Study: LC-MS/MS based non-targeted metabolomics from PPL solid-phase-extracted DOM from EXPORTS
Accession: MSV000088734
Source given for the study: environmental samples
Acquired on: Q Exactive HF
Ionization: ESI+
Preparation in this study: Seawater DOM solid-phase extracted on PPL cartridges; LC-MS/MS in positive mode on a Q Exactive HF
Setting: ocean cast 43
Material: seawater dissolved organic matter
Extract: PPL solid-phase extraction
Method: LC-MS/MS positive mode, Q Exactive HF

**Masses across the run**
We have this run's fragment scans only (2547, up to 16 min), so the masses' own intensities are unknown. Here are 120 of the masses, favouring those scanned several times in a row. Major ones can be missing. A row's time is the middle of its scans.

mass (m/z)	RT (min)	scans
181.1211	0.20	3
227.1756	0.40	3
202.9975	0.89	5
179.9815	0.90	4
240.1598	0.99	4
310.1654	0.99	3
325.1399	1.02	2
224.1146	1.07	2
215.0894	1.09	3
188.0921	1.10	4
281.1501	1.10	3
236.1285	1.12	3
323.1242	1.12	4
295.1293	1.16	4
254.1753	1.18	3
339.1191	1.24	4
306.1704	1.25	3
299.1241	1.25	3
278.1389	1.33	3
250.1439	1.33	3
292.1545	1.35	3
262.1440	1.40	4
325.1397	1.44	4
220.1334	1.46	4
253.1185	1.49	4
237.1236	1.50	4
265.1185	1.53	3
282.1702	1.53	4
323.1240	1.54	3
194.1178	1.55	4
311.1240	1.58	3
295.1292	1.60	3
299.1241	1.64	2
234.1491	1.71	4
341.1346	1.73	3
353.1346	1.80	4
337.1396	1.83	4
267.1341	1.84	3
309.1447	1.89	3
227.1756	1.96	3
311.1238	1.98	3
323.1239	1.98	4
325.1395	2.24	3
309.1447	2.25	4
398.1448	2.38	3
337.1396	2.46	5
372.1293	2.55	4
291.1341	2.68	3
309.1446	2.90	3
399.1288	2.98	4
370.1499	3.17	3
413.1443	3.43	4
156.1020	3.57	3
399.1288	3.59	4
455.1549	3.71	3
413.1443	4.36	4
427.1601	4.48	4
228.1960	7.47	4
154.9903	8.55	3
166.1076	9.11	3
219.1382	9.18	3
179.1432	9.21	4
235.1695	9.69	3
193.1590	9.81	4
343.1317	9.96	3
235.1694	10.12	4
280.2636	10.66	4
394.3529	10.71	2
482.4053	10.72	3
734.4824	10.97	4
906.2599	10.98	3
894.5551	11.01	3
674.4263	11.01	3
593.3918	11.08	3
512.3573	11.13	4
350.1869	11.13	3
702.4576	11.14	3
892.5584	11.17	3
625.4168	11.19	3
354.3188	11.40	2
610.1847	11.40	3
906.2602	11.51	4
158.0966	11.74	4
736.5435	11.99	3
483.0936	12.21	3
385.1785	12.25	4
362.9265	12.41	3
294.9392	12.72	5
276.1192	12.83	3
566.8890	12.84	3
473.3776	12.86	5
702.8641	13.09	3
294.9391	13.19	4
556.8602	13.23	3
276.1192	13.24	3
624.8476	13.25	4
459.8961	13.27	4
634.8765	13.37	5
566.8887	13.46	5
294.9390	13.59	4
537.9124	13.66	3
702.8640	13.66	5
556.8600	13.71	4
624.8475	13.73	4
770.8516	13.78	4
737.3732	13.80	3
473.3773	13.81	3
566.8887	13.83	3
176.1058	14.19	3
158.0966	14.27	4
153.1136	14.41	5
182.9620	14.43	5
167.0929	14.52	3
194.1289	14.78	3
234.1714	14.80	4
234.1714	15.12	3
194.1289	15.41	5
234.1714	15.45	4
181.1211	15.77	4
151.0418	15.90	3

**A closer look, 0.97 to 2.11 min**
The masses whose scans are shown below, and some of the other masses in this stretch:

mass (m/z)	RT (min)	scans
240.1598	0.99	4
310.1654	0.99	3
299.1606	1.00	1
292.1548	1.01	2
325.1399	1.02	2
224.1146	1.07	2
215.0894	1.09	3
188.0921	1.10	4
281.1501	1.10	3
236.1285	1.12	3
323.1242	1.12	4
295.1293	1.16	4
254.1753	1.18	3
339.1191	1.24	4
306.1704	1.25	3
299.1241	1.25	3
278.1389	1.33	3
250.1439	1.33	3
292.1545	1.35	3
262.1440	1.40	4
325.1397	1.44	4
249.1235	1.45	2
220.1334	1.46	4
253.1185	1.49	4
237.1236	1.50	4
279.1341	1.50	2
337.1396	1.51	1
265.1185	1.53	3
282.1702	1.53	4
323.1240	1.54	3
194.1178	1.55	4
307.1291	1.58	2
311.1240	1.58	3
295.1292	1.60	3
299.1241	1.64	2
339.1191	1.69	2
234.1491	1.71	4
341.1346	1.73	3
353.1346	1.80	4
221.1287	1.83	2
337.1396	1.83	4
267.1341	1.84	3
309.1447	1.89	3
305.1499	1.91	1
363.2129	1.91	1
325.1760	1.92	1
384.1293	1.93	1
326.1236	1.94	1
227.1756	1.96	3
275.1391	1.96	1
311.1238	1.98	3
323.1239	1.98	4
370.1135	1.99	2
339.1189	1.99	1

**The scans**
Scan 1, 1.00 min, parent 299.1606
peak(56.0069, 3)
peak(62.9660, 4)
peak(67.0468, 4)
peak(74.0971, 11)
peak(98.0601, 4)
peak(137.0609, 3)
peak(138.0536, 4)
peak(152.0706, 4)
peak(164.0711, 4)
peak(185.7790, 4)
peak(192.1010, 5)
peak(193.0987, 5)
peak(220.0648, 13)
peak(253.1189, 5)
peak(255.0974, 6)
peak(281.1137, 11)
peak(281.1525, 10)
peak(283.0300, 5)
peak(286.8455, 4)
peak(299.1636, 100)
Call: Losses from the precursor: C2H6O to 253.1189. By mass alone: 98.0601 C5H8NO+, 74.0971 C4H12N+.

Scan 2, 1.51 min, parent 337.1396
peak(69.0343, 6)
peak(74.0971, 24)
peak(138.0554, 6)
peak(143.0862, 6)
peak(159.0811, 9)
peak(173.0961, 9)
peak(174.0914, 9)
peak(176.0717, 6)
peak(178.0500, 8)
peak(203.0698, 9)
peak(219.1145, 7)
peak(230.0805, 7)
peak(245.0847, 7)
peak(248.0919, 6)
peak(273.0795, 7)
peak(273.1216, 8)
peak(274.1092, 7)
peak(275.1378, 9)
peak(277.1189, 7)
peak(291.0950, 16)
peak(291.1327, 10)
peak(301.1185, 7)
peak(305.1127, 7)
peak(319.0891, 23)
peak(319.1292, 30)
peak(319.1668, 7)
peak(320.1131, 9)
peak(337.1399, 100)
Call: Ion formula probably C16H21N2O6+. Confidence 0.65.
Assigned peaks: 69.0343 = C4H5O+; 74.0971 = C4H12N+; 138.0554 = C7H8NO2+; 143.0862 = C11H11+; 159.0811 = C11H11O+; 173.0961 = C12H13O+; 174.0914 = C11H12NO+; 176.0717 = C10H10NO2+; 178.0500 = C9H8NO3+; 219.1145 = C12H15N2O2+; 248.0919 = C13H14NO4+; 273.1216 = C12H19NO6+•; 274.1092 = C15H16NO4+; 277.1189 = C14H17N2O4+; 301.1185 = C16H17N2O4+; 319.1292 = C16H19N2O5+; 320.1131 = C16H18NO6+; 337.1399 = C16H21N2O6+ (precursor)

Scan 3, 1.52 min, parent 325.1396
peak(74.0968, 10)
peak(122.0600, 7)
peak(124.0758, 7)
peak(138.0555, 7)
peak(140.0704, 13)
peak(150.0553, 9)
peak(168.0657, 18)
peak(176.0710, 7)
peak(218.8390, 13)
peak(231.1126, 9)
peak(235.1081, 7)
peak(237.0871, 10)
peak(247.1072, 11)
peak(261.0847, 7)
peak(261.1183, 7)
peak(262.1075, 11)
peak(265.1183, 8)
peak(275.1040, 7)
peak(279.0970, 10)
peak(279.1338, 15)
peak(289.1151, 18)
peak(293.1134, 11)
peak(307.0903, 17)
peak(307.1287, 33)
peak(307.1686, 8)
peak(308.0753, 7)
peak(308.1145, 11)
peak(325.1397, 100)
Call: Ion C15H21N2O6+, likely [M+H]+ of C15H20N2O6; structure open.

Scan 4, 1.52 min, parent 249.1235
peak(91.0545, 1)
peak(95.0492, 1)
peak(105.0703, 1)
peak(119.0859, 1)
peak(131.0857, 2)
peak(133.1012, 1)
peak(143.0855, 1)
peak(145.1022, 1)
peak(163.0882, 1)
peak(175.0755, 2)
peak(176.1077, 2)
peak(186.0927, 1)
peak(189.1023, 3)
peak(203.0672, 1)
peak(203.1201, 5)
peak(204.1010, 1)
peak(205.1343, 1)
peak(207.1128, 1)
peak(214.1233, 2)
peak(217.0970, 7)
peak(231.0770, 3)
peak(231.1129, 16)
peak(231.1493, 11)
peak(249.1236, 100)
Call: Ion formula probably C13H17N2O3+. Confidence 0.60.
Assigned peaks: 91.0545 = C7H7+; 95.0492 = C6H7O+; 105.0703 = C8H9+; 119.0859 = C9H11+; 131.0857 = C10H11+; 133.1012 = C10H13+; 143.0855 = C11H11+; 145.1022 = C11H13+; 175.0755 = C11H11O2+; 176.1077 = C11H14NO+; 186.0927 = C12H12NO+; 189.1023 = C11H13N2O+; 205.1343 = C12H17N2O+; 207.1128 = C11H15N2O2+; 217.0970 = C12H13N2O2+; 231.1129 = C13H15N2O2+; 249.1236 = C13H17N2O3+ (precursor)

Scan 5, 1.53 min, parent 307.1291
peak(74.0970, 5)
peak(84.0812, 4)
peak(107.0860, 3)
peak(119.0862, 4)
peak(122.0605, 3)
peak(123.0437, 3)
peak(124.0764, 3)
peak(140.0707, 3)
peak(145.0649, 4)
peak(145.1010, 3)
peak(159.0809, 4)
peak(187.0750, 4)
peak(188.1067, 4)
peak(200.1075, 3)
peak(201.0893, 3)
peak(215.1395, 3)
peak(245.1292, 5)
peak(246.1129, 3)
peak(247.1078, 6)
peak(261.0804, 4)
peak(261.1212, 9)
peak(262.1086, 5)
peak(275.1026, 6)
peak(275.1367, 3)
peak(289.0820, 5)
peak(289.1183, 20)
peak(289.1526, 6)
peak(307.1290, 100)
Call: Ion C15H19N2O5+, likely [M+H]+ of C15H18N2O5; structure open. Confidence 0.80.
Assigned peaks: 74.0970 = C4H12N+; 84.0812 = C5H10N+; 107.0860 = C8H11+; 119.0862 = C9H11+; 122.0605 = C7H8NO+; 123.0437 = C7H7O2+; 124.0764 = C7H10NO+; 140.0707 = C7H10NO2+; 145.0649 = C10H9O+; 145.1010 = C11H13+; 159.0809 = C11H11O+; 188.1067 = C12H14NO+; 200.1075 = C13H14NO+; 245.1292 = C14H17N2O2+; 246.1129 = C14H16NO3+; 247.1078 = C13H15N2O3+; 262.1086 = C14H16NO4+; 307.1290 = C15H19N2O5+ (precursor)

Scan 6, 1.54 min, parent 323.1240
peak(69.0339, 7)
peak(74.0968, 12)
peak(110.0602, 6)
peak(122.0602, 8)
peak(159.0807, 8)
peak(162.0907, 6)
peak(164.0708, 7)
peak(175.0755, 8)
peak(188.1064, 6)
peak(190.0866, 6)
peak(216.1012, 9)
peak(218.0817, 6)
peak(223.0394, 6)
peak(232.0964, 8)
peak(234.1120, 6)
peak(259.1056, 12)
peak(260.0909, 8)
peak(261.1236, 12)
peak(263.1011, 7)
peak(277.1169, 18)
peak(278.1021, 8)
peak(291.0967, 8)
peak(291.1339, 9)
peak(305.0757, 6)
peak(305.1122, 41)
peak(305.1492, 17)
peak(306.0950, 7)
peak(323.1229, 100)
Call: Losses from the precursor: CH3NO to 278.1021. By mass alone: 159.0807 C11H11O+, 122.0602 C7H8NO+, 110.0602 C6H8NO+, 74.0968 C4H12N+, 69.0339 C4H5O+.

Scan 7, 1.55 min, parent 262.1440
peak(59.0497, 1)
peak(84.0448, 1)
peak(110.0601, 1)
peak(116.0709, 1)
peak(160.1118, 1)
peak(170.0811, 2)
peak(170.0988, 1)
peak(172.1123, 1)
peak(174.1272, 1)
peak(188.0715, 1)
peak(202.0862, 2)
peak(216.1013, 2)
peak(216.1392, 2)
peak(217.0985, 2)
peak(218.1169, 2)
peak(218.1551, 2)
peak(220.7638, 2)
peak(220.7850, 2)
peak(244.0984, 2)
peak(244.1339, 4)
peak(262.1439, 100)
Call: Ion C15H20NO3+, likely [M+H]+ of C15H19NO3; structure open. Confidence 0.75.
Assigned peaks: 59.0497 = C3H7O+; 84.0448 = C4H6NO+; 110.0601 = C6H8NO+; 116.0709 = C5H10NO2+; 160.1118 = C11H14N+; 170.0811 = C8H12NO3+; 172.1123 = C12H14N+; 188.0715 = C11H10NO2+; 202.0862 = C12H12NO2+; 216.1392 = C14H18NO+; 218.1551 = C14H20NO+; 244.1339 = C15H18NO2+; 262.1439 = C15H20NO3+ (precursor)

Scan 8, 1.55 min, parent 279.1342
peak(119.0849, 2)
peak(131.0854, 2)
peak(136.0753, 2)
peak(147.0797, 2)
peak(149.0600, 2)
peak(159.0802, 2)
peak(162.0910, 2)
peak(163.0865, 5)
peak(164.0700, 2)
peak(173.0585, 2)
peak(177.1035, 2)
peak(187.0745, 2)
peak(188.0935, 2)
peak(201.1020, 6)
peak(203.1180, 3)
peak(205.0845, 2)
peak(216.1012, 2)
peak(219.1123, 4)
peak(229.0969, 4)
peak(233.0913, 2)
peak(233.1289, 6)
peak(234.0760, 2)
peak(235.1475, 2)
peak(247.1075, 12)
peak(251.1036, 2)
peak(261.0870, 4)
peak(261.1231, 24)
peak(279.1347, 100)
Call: Ion formula probably C14H19N2O4+.

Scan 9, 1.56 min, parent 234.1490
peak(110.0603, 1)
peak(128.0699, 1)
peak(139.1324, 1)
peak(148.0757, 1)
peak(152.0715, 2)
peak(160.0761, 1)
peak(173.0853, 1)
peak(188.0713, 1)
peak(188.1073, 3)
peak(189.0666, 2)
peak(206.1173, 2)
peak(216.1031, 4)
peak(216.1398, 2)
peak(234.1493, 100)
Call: The ion is C14H20NO2+. Confidence 0.95.
Assigned peaks: 110.0603 = C6H8NO+; 148.0757 = C9H10NO+; 152.0715 = C8H10NO2+; 160.0761 = C10H10NO+; 188.1073 = C12H14NO+; 206.1173 = C12H16NO2+; 216.1398 = C14H18NO+; 234.1493 = C14H20NO2+ (precursor)

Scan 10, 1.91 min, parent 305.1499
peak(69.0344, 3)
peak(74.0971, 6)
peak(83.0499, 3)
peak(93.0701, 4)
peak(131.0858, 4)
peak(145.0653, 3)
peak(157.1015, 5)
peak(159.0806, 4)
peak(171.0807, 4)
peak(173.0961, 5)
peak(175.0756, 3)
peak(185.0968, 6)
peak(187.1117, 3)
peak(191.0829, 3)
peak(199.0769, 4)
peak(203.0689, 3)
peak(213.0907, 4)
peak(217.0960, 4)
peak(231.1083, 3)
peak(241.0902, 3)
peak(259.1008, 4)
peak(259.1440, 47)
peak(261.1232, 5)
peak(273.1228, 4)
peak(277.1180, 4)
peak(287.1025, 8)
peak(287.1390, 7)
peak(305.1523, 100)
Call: Ion C16H21N2O4+, likely [M+H]+ of C16H20N2O4; structure open.

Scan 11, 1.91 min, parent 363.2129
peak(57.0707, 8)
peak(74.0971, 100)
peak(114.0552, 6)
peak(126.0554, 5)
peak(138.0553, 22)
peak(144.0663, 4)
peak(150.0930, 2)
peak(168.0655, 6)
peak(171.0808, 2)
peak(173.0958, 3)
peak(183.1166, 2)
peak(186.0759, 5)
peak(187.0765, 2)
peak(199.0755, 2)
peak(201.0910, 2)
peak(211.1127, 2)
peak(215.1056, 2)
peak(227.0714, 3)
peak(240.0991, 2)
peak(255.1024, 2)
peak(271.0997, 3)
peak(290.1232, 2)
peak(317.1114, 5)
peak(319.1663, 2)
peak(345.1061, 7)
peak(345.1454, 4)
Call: By mass alone: 138.0553 C7H8NO2+, 114.0552 C5H8NO2+, 74.0971 C4H12N+. Tentative formulas, best first: C16H31N2O7+, score 0.34.

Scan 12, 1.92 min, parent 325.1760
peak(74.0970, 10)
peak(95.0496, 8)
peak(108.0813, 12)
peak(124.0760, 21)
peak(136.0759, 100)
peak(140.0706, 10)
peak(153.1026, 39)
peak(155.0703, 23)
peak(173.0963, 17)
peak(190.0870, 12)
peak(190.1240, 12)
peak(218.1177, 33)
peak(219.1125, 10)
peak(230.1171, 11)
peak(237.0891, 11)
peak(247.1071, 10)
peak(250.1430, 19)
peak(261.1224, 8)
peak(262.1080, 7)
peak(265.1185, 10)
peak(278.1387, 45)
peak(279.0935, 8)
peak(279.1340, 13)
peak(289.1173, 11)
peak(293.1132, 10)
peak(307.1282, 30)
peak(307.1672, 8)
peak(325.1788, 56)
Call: Ion formula probably C16H25N2O5+. Confidence 0.60.
Assigned peaks: 74.0970 = C4H12N+; 95.0496 = C6H7O+; 108.0813 = C7H10N+; 124.0760 = C7H10NO+; 136.0759 = C8H10NO+; 140.0706 = C7H10NO2+; 153.1026 = C8H13N2O+; 155.0703 = C8H11O3+; 173.0963 = C12H13O+; 190.0870 = C11H12NO2+; 190.1240 = C12H16NO+; 218.1177 = C13H16NO2+; 262.1080 = C14H16NO4+; 265.1185 = C13H17N2O4+; 279.1340 = C14H19N2O4+; 307.1672 = C16H23N2O4+; 325.1788 = C16H25N2O5+ (precursor)

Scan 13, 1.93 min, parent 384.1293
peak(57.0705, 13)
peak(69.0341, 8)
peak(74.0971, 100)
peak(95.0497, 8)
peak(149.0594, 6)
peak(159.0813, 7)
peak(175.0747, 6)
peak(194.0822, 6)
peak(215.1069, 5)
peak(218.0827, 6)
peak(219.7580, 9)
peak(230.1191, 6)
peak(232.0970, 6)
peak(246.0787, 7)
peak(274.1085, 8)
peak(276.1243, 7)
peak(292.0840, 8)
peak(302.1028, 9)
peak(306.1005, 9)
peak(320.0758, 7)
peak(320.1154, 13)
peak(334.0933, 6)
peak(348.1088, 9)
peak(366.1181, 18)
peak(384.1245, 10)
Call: Ion formula probably C17H22NO9+. A better scan would help confirm this. Confidence 0.82.
Assigned peaks: 57.0705 = C4H9+; 69.0341 = C4H5O+; 74.0971 = C4H12N+; 95.0497 = C6H7O+; 149.0594 = C9H9O2+; 159.0813 = C11H11O+; 194.0822 = C10H12NO3+; 215.1069 = C14H15O2+; 218.0827 = C12H12NO3+; 230.1191 = C14H16NO2+; 232.0970 = C13H14NO3+; 274.1085 = C15H16NO4+; 276.1243 = C15H18NO4+; 302.1028 = C16H16NO5+; 334.0933 = C16H16NO7+; 348.1088 = C17H18NO7+

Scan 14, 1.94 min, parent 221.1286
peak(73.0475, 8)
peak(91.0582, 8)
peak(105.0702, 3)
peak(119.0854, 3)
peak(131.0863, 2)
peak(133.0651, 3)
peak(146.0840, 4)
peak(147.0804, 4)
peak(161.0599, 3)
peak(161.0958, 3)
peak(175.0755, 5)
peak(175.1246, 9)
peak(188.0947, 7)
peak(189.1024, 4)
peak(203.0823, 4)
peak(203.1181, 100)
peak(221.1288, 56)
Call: Ion C12H17N2O2+, likely [M+H]+ of C12H16N2O2; structure open. Confidence 0.84.
Assigned peaks: 175.0755 = C11H11O2+; 175.1246 = C11H15N2+; 203.1181 = C12H15N2O+; 221.1288 = C12H17N2O2+ (precursor)

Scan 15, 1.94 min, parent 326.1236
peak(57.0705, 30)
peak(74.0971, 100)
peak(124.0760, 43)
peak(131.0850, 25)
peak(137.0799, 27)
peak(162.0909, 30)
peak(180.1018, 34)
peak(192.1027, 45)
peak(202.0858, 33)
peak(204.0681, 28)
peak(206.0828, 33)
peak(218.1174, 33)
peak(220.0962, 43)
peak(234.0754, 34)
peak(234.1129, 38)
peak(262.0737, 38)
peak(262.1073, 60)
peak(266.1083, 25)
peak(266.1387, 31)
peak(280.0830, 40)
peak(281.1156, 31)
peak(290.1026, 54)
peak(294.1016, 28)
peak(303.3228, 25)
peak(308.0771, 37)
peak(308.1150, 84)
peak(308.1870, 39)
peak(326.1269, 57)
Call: [M+H]+ of C15H19NO7; best candidate, uncertain: O=C(O)CCCC(NC(Cc1ccc(O)cc1)C(=O)O)C(=O)O. Confidence 0.56.
Assigned peaks: 57.0705 = C4H9+; 74.0971 = C4H12N+; 124.0760 = C7H10NO+; 180.1018 = C10H14NO2+; 192.1027 = C11H14NO2+; 206.0828 = C11H12NO3+; 234.1129 = C13H16NO3+; 280.0830 = C13H14NO6+; 290.1026 = C15H16NO5+; 308.1150 = C15H18NO6+; 326.1269 = C15H20NO7+ (precursor)
Candidates for C15H19NO7 [M+H]+, with the chance of each: O=C(O)CCCC(NC(Cc1ccc(O)cc1)C(=O)O)C(=O)O, p=0.56; CC(=O)OC(C)C(NC(Cc1ccc(O)cc1)C(=O)O)C(=O)O, p=0.05; something else, p=0.39

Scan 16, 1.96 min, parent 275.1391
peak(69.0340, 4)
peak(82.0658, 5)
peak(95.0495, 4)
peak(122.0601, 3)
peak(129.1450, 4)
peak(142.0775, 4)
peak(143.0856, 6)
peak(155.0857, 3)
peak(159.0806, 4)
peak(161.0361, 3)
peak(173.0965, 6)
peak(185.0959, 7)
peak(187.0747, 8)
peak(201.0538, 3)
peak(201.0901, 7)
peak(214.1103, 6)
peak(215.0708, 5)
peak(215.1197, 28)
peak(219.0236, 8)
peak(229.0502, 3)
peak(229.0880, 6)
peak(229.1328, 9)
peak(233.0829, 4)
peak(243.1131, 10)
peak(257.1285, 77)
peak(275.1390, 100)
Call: Ion formula probably C15H19N2O3+. Another ion of the same compound would help confirm this. Confidence 0.65.
Assigned peaks: 69.0340 = C4H5O+; 82.0658 = C5H8N+; 95.0495 = C6H7O+; 143.0856 = C11H11+; 155.0857 = C12H11+; 159.0806 = C11H11O+; 161.0361 = C8H5N2O2+; 173.0965 = C12H13O+; 185.0959 = C13H13O+; 215.0708 = C13H11O3+; 215.1197 = C13H15N2O+; 243.1131 = C14H15N2O2+; 257.1285 = C15H17N2O2+; 275.1390 = C15H19N2O3+ (precursor)

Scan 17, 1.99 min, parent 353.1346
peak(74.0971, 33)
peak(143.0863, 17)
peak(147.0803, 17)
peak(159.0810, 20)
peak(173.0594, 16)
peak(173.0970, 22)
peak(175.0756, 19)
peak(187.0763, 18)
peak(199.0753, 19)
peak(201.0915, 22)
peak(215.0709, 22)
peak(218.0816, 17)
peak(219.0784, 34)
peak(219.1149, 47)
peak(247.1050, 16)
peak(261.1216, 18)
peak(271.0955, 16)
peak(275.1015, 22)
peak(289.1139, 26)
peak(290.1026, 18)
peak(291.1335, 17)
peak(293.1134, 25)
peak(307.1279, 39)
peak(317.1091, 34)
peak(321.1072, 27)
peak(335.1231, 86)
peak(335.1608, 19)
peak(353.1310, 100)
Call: Ion formula probably C16H21N2O7+. A better scan would help confirm this.

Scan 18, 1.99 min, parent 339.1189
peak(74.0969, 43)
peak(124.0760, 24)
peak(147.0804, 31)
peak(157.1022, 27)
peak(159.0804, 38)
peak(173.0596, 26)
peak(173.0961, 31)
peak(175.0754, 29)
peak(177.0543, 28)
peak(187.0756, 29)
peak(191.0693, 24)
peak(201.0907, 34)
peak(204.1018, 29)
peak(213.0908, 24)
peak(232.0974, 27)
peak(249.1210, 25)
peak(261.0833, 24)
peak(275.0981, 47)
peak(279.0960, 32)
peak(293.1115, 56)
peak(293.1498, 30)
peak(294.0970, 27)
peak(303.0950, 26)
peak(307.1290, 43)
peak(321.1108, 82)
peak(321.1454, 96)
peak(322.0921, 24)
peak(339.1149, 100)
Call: By mass alone: 157.1022 C12H13+, 124.0760 C7H10NO+, 74.0969 C4H12N+.

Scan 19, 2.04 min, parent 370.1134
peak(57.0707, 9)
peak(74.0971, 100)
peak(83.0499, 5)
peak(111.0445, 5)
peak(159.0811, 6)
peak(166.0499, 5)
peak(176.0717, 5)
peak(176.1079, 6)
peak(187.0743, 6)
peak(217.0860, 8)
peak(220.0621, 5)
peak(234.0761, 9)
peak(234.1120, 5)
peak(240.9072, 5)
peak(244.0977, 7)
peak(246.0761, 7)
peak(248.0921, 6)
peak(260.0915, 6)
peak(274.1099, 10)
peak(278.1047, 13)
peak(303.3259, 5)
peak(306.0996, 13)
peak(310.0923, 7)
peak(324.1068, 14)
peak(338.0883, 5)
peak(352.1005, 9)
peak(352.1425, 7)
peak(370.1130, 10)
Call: Ion formula probably C16H20NO9+. Confidence 0.88.
Assigned peaks: 57.0707 = C4H9+; 74.0971 = C4H12N+; 83.0499 = C5H7O+; 111.0445 = C6H7O2+; 159.0811 = C11H11O+; 166.0499 = C8H8NO3+; 176.0717 = C10H10NO2+; 176.1079 = C11H14NO+; 217.0860 = C13H13O3+; 220.0621 = C11H10NO4+; 234.0761 = C12H12NO4+; 244.0977 = C14H14NO3+; 246.0761 = C13H12NO4+; 248.0921 = C13H14NO4+; 338.0883 = C15H16NO8+; 370.1130 = C16H20NO9+ (precursor)

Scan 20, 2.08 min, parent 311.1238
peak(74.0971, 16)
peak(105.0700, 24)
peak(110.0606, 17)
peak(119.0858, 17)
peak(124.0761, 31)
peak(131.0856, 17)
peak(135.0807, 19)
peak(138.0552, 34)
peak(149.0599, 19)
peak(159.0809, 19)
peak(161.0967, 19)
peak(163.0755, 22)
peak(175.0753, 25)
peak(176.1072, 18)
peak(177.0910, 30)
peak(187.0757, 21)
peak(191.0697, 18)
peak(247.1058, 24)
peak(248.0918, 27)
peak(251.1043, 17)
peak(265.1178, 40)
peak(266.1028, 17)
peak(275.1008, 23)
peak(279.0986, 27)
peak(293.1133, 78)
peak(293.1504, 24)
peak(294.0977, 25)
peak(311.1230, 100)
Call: Losses from the precursor: NH3 to 294.0977, H2O to 293.1133, CH4O to 279.0986, C2H4O2 to 251.1043. By mass alone: 138.0552 C7H8NO2+, 135.0807 C9H11O+, 131.0856 C10H11+, 124.0761 C7H10NO+, 119.0858 C9H11+, 110.0606 C6H8NO+, 105.0700 C8H9+, 74.0971 C4H12N+.

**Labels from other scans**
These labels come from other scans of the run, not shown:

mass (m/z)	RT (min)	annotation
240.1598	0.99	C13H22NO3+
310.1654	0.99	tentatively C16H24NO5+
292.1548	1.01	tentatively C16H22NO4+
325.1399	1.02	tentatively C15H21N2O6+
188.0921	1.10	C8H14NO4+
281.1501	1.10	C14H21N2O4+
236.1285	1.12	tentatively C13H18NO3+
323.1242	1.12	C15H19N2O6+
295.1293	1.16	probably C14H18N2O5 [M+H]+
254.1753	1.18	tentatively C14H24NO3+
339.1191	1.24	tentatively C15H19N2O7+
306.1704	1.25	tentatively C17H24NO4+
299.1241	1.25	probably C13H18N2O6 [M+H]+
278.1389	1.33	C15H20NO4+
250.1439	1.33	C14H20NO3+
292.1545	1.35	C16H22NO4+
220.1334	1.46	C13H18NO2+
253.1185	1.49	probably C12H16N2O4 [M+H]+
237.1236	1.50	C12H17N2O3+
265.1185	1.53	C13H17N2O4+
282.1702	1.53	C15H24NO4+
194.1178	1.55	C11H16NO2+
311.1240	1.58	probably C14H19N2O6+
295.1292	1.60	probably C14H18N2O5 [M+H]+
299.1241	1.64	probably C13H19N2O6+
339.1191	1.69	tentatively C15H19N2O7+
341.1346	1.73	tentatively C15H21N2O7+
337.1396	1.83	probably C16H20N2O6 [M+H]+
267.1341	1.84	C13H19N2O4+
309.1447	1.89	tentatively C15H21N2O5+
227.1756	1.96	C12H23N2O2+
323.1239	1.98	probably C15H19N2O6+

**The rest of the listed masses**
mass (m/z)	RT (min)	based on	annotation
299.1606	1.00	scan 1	unknown
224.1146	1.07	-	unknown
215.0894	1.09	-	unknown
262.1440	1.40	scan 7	probably C15H19NO3 [M+H]+
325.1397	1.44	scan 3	probably C15H20N2O6 [M+H]+
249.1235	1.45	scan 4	tentatively C13H17N2O3+
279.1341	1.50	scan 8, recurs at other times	tentatively C14H19N2O4+ (perhaps background, or a peak's tail)
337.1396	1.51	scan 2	tentatively C16H21N2O6+
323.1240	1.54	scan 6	unknown
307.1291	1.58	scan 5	probably C15H18N2O5 [M+H]+
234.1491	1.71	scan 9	C14H20NO2+
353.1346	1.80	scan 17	tentatively C16H21N2O7+
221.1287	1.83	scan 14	probably C12H16N2O2 [M+H]+
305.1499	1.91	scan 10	probably C16H20N2O4 [M+H]+
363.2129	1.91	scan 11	unknown
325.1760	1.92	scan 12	tentatively C16H25N2O5+
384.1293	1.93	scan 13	tentatively C17H22NO9+
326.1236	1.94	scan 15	tentatively O=C(O)CCCC(NC(Cc1ccc(O)cc1)C(=O)O)C(=O)O, C15H19NO7 [M+H]+
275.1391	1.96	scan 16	tentatively C15H19N2O3+
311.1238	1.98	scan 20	unknown
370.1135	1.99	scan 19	tentatively C16H20NO9+
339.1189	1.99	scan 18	unknown